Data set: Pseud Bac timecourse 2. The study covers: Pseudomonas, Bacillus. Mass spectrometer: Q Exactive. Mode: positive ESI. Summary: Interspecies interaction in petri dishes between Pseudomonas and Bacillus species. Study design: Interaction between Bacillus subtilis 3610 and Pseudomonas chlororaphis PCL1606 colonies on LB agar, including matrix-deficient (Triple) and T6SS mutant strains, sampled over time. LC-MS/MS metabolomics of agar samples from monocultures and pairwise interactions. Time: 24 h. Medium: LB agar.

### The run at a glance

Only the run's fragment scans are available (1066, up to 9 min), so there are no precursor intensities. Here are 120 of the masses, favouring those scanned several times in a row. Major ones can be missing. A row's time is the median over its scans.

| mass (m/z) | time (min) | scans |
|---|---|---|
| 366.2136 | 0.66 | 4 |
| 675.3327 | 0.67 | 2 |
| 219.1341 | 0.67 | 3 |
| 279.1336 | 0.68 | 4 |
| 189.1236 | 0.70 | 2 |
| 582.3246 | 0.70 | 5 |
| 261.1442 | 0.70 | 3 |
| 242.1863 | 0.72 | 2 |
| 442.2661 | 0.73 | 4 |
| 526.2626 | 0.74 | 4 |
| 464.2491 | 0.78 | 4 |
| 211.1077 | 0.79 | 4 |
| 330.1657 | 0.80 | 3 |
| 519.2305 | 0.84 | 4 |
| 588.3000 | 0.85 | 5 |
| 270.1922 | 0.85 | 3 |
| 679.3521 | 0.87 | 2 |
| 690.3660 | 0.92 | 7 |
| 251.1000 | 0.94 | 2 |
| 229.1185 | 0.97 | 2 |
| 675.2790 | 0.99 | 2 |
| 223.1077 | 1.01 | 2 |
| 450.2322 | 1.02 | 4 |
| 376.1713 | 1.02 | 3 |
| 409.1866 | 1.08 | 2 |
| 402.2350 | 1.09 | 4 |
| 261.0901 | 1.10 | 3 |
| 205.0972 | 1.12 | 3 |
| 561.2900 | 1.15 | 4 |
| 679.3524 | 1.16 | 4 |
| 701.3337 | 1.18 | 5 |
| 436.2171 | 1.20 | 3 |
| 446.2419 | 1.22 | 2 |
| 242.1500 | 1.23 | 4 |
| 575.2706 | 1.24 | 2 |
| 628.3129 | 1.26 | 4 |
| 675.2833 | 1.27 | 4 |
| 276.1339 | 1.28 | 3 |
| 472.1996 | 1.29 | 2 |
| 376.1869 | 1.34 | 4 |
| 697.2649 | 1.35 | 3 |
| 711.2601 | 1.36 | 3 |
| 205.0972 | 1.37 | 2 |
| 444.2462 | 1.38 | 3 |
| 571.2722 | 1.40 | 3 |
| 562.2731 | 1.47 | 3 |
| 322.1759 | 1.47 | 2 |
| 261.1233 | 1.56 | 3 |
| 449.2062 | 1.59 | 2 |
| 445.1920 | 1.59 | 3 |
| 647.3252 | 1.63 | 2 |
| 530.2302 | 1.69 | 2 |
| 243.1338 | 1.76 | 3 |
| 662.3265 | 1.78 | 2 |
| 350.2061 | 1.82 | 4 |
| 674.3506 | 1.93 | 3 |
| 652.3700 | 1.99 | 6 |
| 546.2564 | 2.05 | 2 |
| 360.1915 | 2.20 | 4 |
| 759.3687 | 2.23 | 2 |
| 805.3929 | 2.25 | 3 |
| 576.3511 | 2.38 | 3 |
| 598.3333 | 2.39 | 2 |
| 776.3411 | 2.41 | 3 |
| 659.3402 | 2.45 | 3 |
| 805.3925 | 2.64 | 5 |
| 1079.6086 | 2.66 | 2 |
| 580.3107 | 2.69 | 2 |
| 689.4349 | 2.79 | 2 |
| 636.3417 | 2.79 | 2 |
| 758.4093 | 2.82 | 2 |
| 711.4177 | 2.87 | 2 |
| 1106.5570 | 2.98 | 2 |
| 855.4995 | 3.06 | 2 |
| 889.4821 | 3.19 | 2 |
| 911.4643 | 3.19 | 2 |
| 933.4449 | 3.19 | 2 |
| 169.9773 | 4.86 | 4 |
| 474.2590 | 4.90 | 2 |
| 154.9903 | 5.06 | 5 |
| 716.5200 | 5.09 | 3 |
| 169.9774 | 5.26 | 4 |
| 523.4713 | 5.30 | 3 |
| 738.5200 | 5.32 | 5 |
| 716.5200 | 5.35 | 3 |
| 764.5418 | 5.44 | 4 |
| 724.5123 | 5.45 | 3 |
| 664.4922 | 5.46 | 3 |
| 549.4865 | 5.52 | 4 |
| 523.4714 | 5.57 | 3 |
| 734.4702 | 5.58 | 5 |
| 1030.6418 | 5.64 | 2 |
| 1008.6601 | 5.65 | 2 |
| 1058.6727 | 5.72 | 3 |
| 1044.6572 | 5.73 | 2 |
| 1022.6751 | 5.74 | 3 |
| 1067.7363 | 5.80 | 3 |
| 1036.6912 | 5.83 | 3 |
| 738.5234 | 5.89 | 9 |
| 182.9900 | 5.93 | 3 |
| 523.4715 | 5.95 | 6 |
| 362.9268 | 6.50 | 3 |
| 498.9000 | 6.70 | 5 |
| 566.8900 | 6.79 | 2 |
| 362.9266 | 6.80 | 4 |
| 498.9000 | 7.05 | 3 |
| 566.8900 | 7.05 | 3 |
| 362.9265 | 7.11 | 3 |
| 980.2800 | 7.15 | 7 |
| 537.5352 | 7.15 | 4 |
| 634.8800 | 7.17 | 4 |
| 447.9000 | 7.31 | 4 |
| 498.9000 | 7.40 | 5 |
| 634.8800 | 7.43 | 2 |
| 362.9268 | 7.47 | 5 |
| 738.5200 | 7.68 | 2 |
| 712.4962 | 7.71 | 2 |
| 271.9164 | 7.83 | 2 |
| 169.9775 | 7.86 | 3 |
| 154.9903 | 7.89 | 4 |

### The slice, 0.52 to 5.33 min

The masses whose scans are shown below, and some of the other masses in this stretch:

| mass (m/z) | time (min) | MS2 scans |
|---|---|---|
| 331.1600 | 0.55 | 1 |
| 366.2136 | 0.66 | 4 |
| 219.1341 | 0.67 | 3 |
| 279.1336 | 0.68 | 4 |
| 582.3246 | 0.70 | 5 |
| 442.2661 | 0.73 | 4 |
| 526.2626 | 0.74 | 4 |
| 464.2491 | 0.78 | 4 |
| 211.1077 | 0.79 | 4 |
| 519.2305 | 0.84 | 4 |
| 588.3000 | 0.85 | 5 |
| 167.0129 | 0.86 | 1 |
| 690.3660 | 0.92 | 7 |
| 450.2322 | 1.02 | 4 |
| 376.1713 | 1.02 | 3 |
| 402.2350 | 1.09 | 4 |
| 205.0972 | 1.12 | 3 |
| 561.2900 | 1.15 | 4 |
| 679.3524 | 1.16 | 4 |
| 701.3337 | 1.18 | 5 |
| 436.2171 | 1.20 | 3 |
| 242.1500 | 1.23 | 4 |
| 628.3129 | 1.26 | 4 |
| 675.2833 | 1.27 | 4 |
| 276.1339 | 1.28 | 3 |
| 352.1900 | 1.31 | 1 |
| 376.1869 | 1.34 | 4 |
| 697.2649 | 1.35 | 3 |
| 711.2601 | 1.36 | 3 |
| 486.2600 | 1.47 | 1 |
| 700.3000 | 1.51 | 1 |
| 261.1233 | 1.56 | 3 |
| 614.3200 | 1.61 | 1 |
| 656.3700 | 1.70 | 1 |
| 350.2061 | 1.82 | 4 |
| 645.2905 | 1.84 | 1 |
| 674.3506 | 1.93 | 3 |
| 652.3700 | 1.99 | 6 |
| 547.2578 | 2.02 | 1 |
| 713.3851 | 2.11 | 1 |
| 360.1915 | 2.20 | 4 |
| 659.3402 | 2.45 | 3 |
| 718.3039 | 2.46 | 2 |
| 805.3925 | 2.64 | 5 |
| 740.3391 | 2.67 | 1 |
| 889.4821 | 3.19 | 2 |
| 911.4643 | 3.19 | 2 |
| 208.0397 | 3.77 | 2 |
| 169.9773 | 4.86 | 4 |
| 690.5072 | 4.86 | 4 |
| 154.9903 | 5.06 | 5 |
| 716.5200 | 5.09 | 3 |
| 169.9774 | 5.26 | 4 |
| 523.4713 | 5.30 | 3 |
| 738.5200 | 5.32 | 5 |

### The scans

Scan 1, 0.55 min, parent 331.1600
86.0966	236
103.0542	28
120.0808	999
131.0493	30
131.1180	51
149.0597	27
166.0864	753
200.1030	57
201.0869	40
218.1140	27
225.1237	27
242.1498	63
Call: Possibly a dimer of the ion at 166.0864. Small ions: 131.1180 C6H15N2O+, 120.0808 C8H10N+, 86.0966 C5H12N+. Often a marker: 120.0808 (phenylalanine immonium), 86.0966 (leucine or isoleucine immonium); isomers are possible.

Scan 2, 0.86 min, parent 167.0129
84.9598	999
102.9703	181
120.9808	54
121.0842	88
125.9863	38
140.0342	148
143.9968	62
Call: Reads as calcium adduct ion (CaC5H7N2O2+). (p = 0.86)

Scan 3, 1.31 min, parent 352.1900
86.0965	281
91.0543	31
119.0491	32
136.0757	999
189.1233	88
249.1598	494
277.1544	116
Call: Small ions: 136.0757 C8H10NO+, 86.0965 C5H12N+. Often a marker: 136.0757 (tyrosine immonium), 86.0965 (leucine or isoleucine immonium); isomers are possible. Candidate ion formulas, none certain: C14H30N3O5S+ 0.16.

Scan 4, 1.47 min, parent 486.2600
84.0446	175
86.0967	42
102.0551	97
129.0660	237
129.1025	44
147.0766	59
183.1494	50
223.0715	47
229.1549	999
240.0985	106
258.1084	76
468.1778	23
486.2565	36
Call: Small ions: 147.0766 C5H11N2O3+, 129.0660 C5H9N2O2+, 102.0551 C4H8NO2+, 84.0446 C4H6NO+. Often a marker: 84.0446 (glutamate or glutamine fragment); isomers are possible. Candidate ion formulas, none certain: C26H36N3O6+ 0.18.

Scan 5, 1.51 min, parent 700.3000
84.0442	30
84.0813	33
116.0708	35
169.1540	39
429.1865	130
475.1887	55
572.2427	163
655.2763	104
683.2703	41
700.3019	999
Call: Tentative composition C29H43N9NaO10+. This ion alone may not settle the call. (p = 0.80).
Fragment ions: m/z 84.0442 C4H6NO+; m/z 84.0813 C5H10N+; m/z 116.0708 C5H10NO2+; m/z 700.3019 C29H43N9NaO10+ (precursor)

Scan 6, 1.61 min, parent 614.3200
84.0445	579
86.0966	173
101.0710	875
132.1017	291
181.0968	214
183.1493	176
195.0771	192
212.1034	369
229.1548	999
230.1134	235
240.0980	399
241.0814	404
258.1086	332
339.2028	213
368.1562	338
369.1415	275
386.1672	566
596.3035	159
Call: Small ions: 101.0710 C4H9N2O+, 86.0966 C5H12N+, 84.0445 C4H6NO+. Often a marker: 86.0966 (leucine or isoleucine immonium), 84.0445 (glutamate or glutamine fragment); isomers are possible.

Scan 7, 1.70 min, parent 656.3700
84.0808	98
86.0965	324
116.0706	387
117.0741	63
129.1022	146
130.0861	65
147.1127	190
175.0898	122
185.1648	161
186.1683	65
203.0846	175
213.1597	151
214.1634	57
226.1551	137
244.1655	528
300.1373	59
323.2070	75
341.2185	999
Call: Small ions: 147.1127 C6H15N2O2+, 116.0706 C5H10NO2+, 86.0965 C5H12N+, 84.0808 C5H10N+. Often a marker: 86.0965 (leucine or isoleucine immonium); isomers are possible.

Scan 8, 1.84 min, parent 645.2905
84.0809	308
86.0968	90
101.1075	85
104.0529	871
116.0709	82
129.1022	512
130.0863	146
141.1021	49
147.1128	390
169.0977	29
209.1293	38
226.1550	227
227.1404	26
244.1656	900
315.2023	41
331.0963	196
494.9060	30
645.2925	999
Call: Small ions: 147.1128 C6H15N2O2+, 130.0863 C6H12NO2+, 116.0709 C5H10NO2+, 101.1075 C5H13N2+, 86.0968 C5H12N+, 84.0809 C5H10N+. Often a marker: 84.0809 (lysine or pipecolate immonium); isomers are possible.

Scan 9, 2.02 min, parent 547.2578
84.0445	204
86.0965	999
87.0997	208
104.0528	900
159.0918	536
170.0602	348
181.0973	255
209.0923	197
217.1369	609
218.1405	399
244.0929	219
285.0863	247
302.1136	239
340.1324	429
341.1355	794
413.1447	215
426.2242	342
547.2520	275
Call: Small ions: 159.0918 C10H11N2+, 86.0965 C5H12N+, 84.0445 C4H6NO+. Often a marker: 159.0918 (tryptophan immonium), 86.0965 (leucine or isoleucine immonium), 84.0445 (glutamate or glutamine fragment); isomers are possible.

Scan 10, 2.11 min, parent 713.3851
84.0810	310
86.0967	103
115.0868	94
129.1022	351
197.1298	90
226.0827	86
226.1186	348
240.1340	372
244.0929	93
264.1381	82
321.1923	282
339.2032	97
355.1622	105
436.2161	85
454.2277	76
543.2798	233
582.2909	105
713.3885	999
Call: Small ions: 115.0868 C5H11N2O+, 86.0967 C5H12N+, 84.0810 C5H10N+. Often a marker: 86.0967 (leucine or isoleucine immonium), 84.0810 (lysine or pipecolate immonium); isomers are possible.

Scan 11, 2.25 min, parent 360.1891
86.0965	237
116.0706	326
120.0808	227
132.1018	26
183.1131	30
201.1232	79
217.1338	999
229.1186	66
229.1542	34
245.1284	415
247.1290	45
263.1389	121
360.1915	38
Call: Tentative composition C19H26N3O4+. (p = 0.65).
Ranked candidates for C19H25N3O4 [M+H]+: 0.13 Pro-Phe-Pro, O=C(NC(Cc1ccccc1)C(=O)N1CCCC1C(=O)O)C1CCCN1; 0.10 Phe-Pro-Pro, NC(Cc1ccccc1)C(=O)N1CCCC1C(=O)N1CCCC1C(=O)O; 0.77 none of these
Fragment ions: m/z 86.0965 C5H12N+; m/z 116.0706 C5H10NO2+; m/z 120.0808 C8H10N+; m/z 201.1232 C9H17N2O3+ (loss of C10H9NO); m/z 217.1338 C13H17N2O+ (loss of C6H9NO3); m/z 229.1186 C10H17N2O4+ (loss of C9H9N); m/z 245.1284 C14H17N2O2+ (loss of C5H9NO2); m/z 263.1389 C14H19N2O3+ (loss of C5H7NO); m/z 360.1915 C19H26N3O4+ (precursor)

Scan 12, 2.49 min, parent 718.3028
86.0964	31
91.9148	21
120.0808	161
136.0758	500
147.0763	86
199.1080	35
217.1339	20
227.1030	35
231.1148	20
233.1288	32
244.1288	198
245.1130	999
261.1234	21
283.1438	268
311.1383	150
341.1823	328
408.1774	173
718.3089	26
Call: Small ions: 147.0763 C5H11N2O3+, 136.0758 C8H10NO+, 120.0808 C8H10N+. Often a marker: 136.0758 (tyrosine immonium), 120.0808 (phenylalanine immonium); isomers are possible. Candidate ion formulas, none certain: C31H48N3O16+ 0.10.

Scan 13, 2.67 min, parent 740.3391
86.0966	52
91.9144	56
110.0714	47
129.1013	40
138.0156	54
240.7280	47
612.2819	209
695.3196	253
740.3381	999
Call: Ion C34H51N7NaO8S+, likely [M+Na]+ of C34H51N7O8S; structure open. This ion alone may not settle the call. (p = 0.87).
Fragment ions: m/z 86.0966 C5H12N+; m/z 110.0714 C5H8N3+; m/z 695.3196 C33H48N6NaO7S+ (loss of CH3NO); m/z 740.3381 C34H51N7NaO8S+ (precursor)

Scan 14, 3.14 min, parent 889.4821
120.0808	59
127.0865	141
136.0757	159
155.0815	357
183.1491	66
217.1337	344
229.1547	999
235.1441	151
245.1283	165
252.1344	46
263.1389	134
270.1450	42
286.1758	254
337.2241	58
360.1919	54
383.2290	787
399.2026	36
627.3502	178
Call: [M+H]+ of C46H64N8O10; a weak lead is CCC(C)C(NC(=O)C1CCCN1C(=O)CNC(=O)C1CCCN1C(=O)C(Cc1ccccc1)NC(=O)C1CCCN1C(=O)C(Cc1ccc(O)cc1)NC(=O)C(N)C(C)C)C(=O)O or something close to it. (p = 0.51). Likely class: Carboxylic acids and derivatives.
Ranked candidates for C46H64N8O10 [M+H]+: 0.37 CCC(C)C(NC(=O)C1CCCN1C(=O)CNC(=O)C1CCCN1C(=O)C(Cc1ccccc1)NC(=O)C1CCCN1C(=O)C(Cc1ccc(O)cc1)NC(=O)C(N)C(C)C)C(=O)O; 0.03 CCC(C)C(NC(=O)C1CCCN1C(=O)CNC(=O)C1CCCN1C(=O)C(Cc1ccccc1)NC(=O)C1CCCN1C(=O)C(NC(=O)C(N)Cc1ccc(O)cc1)C(C)C)C(=O)O (in silico); 0.60 none of these
Fragment ions: m/z 120.0808 C8H10N+; m/z 127.0865 C6H11N2O+; m/z 136.0757 C8H10NO+; m/z 155.0815 C7H11N2O2+; m/z 183.1491 C10H19N2O+; m/z 217.1337 C13H17N2O+; m/z 229.1547 C11H21N2O3+; m/z 235.1441 C13H19N2O2+; m/z 245.1283 C14H17N2O2+; m/z 252.1344 C12H18N3O3+; m/z 263.1389 C14H19N2O3+; m/z 286.1758 C13H24N3O4+; m/z 337.2241 C17H29N4O3+

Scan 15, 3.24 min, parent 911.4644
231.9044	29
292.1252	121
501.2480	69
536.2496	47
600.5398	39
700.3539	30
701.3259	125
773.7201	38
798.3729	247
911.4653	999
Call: Comes out with scan 14, and the two masses fit one molecule, C46H64N8O10, as [M+H]+ there and [M+Na]+ here. [M+Na]+ of C46H64N8O10; a weak lead is CCC(C)C(NC(=O)C1CCCN1C(=O)CNC(=O)C1CCCN1C(=O)C(Cc1ccccc1)NC(=O)C1CCCN1C(=O)C(Cc1ccc(O)cc1)NC(=O)C(N)C(C)C)C(=O)O or something close to it. (p = 0.52). Likely class: Carboxylic acids and derivatives. This scan alone may not settle the call.
Fragment ions: m/z 292.1252 C9H18N5O6+; m/z 911.4653 C46H64N8NaO10+ (precursor)

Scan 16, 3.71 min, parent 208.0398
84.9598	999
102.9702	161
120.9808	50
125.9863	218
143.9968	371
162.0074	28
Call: Reads as calcium adduct ion (CaC7H10N3O2+). (p = 0.80)

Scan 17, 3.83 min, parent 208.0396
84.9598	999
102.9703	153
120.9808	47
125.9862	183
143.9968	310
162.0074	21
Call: Reads as calcium adduct ion (CaC7H10N3O2+). (p = 0.80)

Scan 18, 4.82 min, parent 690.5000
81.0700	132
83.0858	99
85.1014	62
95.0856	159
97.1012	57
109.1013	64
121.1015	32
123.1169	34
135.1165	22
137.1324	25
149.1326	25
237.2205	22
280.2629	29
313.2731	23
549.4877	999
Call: Small ions: 109.1013 C8H13+, 97.1012 C7H13+, 95.0856 C7H11+, 85.1014 C6H13+, 83.0858 C6H11+, 81.0700 C6H9+. Candidate ion formulas, none certain: C37H74NO6P2+ 0.24.

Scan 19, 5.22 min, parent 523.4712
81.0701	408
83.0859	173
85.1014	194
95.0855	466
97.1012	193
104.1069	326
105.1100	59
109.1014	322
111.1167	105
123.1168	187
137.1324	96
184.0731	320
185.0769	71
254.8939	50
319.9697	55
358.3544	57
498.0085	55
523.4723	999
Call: Small ions: 137.1324 C10H17+, 123.1168 C9H15+, 111.1167 C8H15+, 109.1014 C8H13+, 104.1069 C5H14NO+, 97.1012 C7H13+, 95.0855 C7H11+, 85.1014 C6H13+, 83.0859 C6H11+, 81.0701 C6H9+. Often a marker: 104.1069 (choline); isomers are possible.

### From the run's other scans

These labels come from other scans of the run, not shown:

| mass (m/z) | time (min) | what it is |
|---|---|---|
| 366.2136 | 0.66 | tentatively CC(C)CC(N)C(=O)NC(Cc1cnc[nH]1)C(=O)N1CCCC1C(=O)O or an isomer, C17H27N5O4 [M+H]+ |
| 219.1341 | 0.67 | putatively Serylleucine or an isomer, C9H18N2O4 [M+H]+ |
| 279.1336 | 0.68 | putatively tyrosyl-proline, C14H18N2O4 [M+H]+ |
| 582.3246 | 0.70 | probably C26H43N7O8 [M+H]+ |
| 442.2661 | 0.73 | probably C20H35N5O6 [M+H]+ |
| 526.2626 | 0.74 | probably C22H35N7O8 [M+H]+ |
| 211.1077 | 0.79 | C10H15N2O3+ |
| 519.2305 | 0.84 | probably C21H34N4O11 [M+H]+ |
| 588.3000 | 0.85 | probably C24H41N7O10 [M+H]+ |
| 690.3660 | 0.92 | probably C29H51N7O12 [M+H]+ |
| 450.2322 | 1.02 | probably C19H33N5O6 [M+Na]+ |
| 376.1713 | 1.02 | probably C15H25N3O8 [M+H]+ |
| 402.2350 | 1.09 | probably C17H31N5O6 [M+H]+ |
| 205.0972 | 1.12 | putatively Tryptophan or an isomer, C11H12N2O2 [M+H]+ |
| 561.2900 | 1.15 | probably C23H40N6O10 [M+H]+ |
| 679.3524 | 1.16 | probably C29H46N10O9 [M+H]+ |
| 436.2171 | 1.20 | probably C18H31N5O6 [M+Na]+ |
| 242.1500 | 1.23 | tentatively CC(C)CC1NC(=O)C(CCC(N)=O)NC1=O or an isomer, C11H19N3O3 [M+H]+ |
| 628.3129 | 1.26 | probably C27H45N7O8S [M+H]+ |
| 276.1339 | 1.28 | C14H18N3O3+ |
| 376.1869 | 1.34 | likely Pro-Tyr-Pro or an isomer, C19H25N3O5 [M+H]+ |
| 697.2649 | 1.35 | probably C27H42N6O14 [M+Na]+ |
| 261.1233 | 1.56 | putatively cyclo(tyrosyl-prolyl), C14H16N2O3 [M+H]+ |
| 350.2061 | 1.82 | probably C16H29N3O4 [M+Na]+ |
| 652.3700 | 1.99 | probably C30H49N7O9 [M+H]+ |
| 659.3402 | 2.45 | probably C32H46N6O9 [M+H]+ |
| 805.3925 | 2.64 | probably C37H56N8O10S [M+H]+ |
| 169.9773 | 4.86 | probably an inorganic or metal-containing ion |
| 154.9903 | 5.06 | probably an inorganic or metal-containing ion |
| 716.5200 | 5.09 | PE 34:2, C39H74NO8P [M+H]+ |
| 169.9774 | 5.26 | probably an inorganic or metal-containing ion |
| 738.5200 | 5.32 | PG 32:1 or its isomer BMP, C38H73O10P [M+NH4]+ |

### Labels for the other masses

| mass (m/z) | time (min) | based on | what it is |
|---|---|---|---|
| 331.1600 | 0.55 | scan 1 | unassigned |
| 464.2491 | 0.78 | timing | probably [M+Na]+ of the molecule that gives 442.2661 (C20H35N5O6) |
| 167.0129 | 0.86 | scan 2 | probably a calcium adduct ion |
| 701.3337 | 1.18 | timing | probably [M+Na]+ of the molecule that gives 679.3524 (C29H46N10O9) |
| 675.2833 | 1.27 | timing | probably [M+H]+ of the molecule that gives 697.2649 (C27H42N6O14) |
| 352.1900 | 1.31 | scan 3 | unassigned |
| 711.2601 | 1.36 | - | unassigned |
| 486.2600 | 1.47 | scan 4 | unassigned |
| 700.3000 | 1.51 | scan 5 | tentatively C29H43N9NaO10+ |
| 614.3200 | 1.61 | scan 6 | unassigned |
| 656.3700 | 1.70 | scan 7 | unassigned |
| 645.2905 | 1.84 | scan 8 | unassigned |
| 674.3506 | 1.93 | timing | probably [M+Na]+ of the molecule that gives 652.3700 (C30H49N7O9) |
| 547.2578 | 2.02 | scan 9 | unassigned |
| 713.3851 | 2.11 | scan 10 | unassigned |
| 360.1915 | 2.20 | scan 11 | tentatively C19H26N3O4+ |
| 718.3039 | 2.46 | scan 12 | unassigned |
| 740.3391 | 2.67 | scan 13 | probably C34H51N7O8S [M+Na]+ |
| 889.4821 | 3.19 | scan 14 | tentatively CCC(C)C(NC(=O)C1CCCN1C(=O)CNC(=O)C1CCCN1C(=O)C(Cc1ccccc1)NC(=O)C1CCCN1C(=O)C(Cc1ccc(O)cc1)NC(=O)C(N)C(C)C)C(=O)O or an isomer, C46H64N8O10 [M+H]+ |
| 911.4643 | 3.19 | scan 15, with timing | probably [M+Na]+ of the molecule that gives 889.4821 (C46H64N8O10) |
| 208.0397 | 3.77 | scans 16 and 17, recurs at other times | probably a calcium adduct ion (perhaps background, or a peak's tail) |
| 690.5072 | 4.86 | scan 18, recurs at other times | unassigned (perhaps background, or a peak's tail) |
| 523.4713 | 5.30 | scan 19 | unassigned |

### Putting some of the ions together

- At 0.73 min, 2 masses probably come from one molecule, C20H35N5O6: 442.2661 [M+H]+ and 464.2491 [M+Na]+.
- At 1.16 min, 2 masses probably come from one molecule, C29H46N10O9: 679.3524 [M+H]+ and 701.3337 [M+Na]+.
- At 1.35 min, 2 masses probably come from one molecule, C27H42N6O14: 697.2649 [M+Na]+ and 675.2833 [M+H]+.
- At 1.99 min, 2 masses probably come from one molecule, C30H49N7O9: 652.3700 [M+H]+ and 674.3506 [M+Na]+.
- At 3.19 min, 2 masses probably come from one molecule, tentatively CCC(C)C(NC(=O)C1CCCN1C(=O)CNC(=O)C1CCCN1C(=O)C(Cc1ccccc1)NC(=O)C1CCCN1C(=O)C(Cc1ccc(O)cc1)NC(=O)C(N)C(C)C)C(=O)O or an isomer (C46H64N8O10): 889.4821 [M+H]+ and 911.4643 [M+Na]+.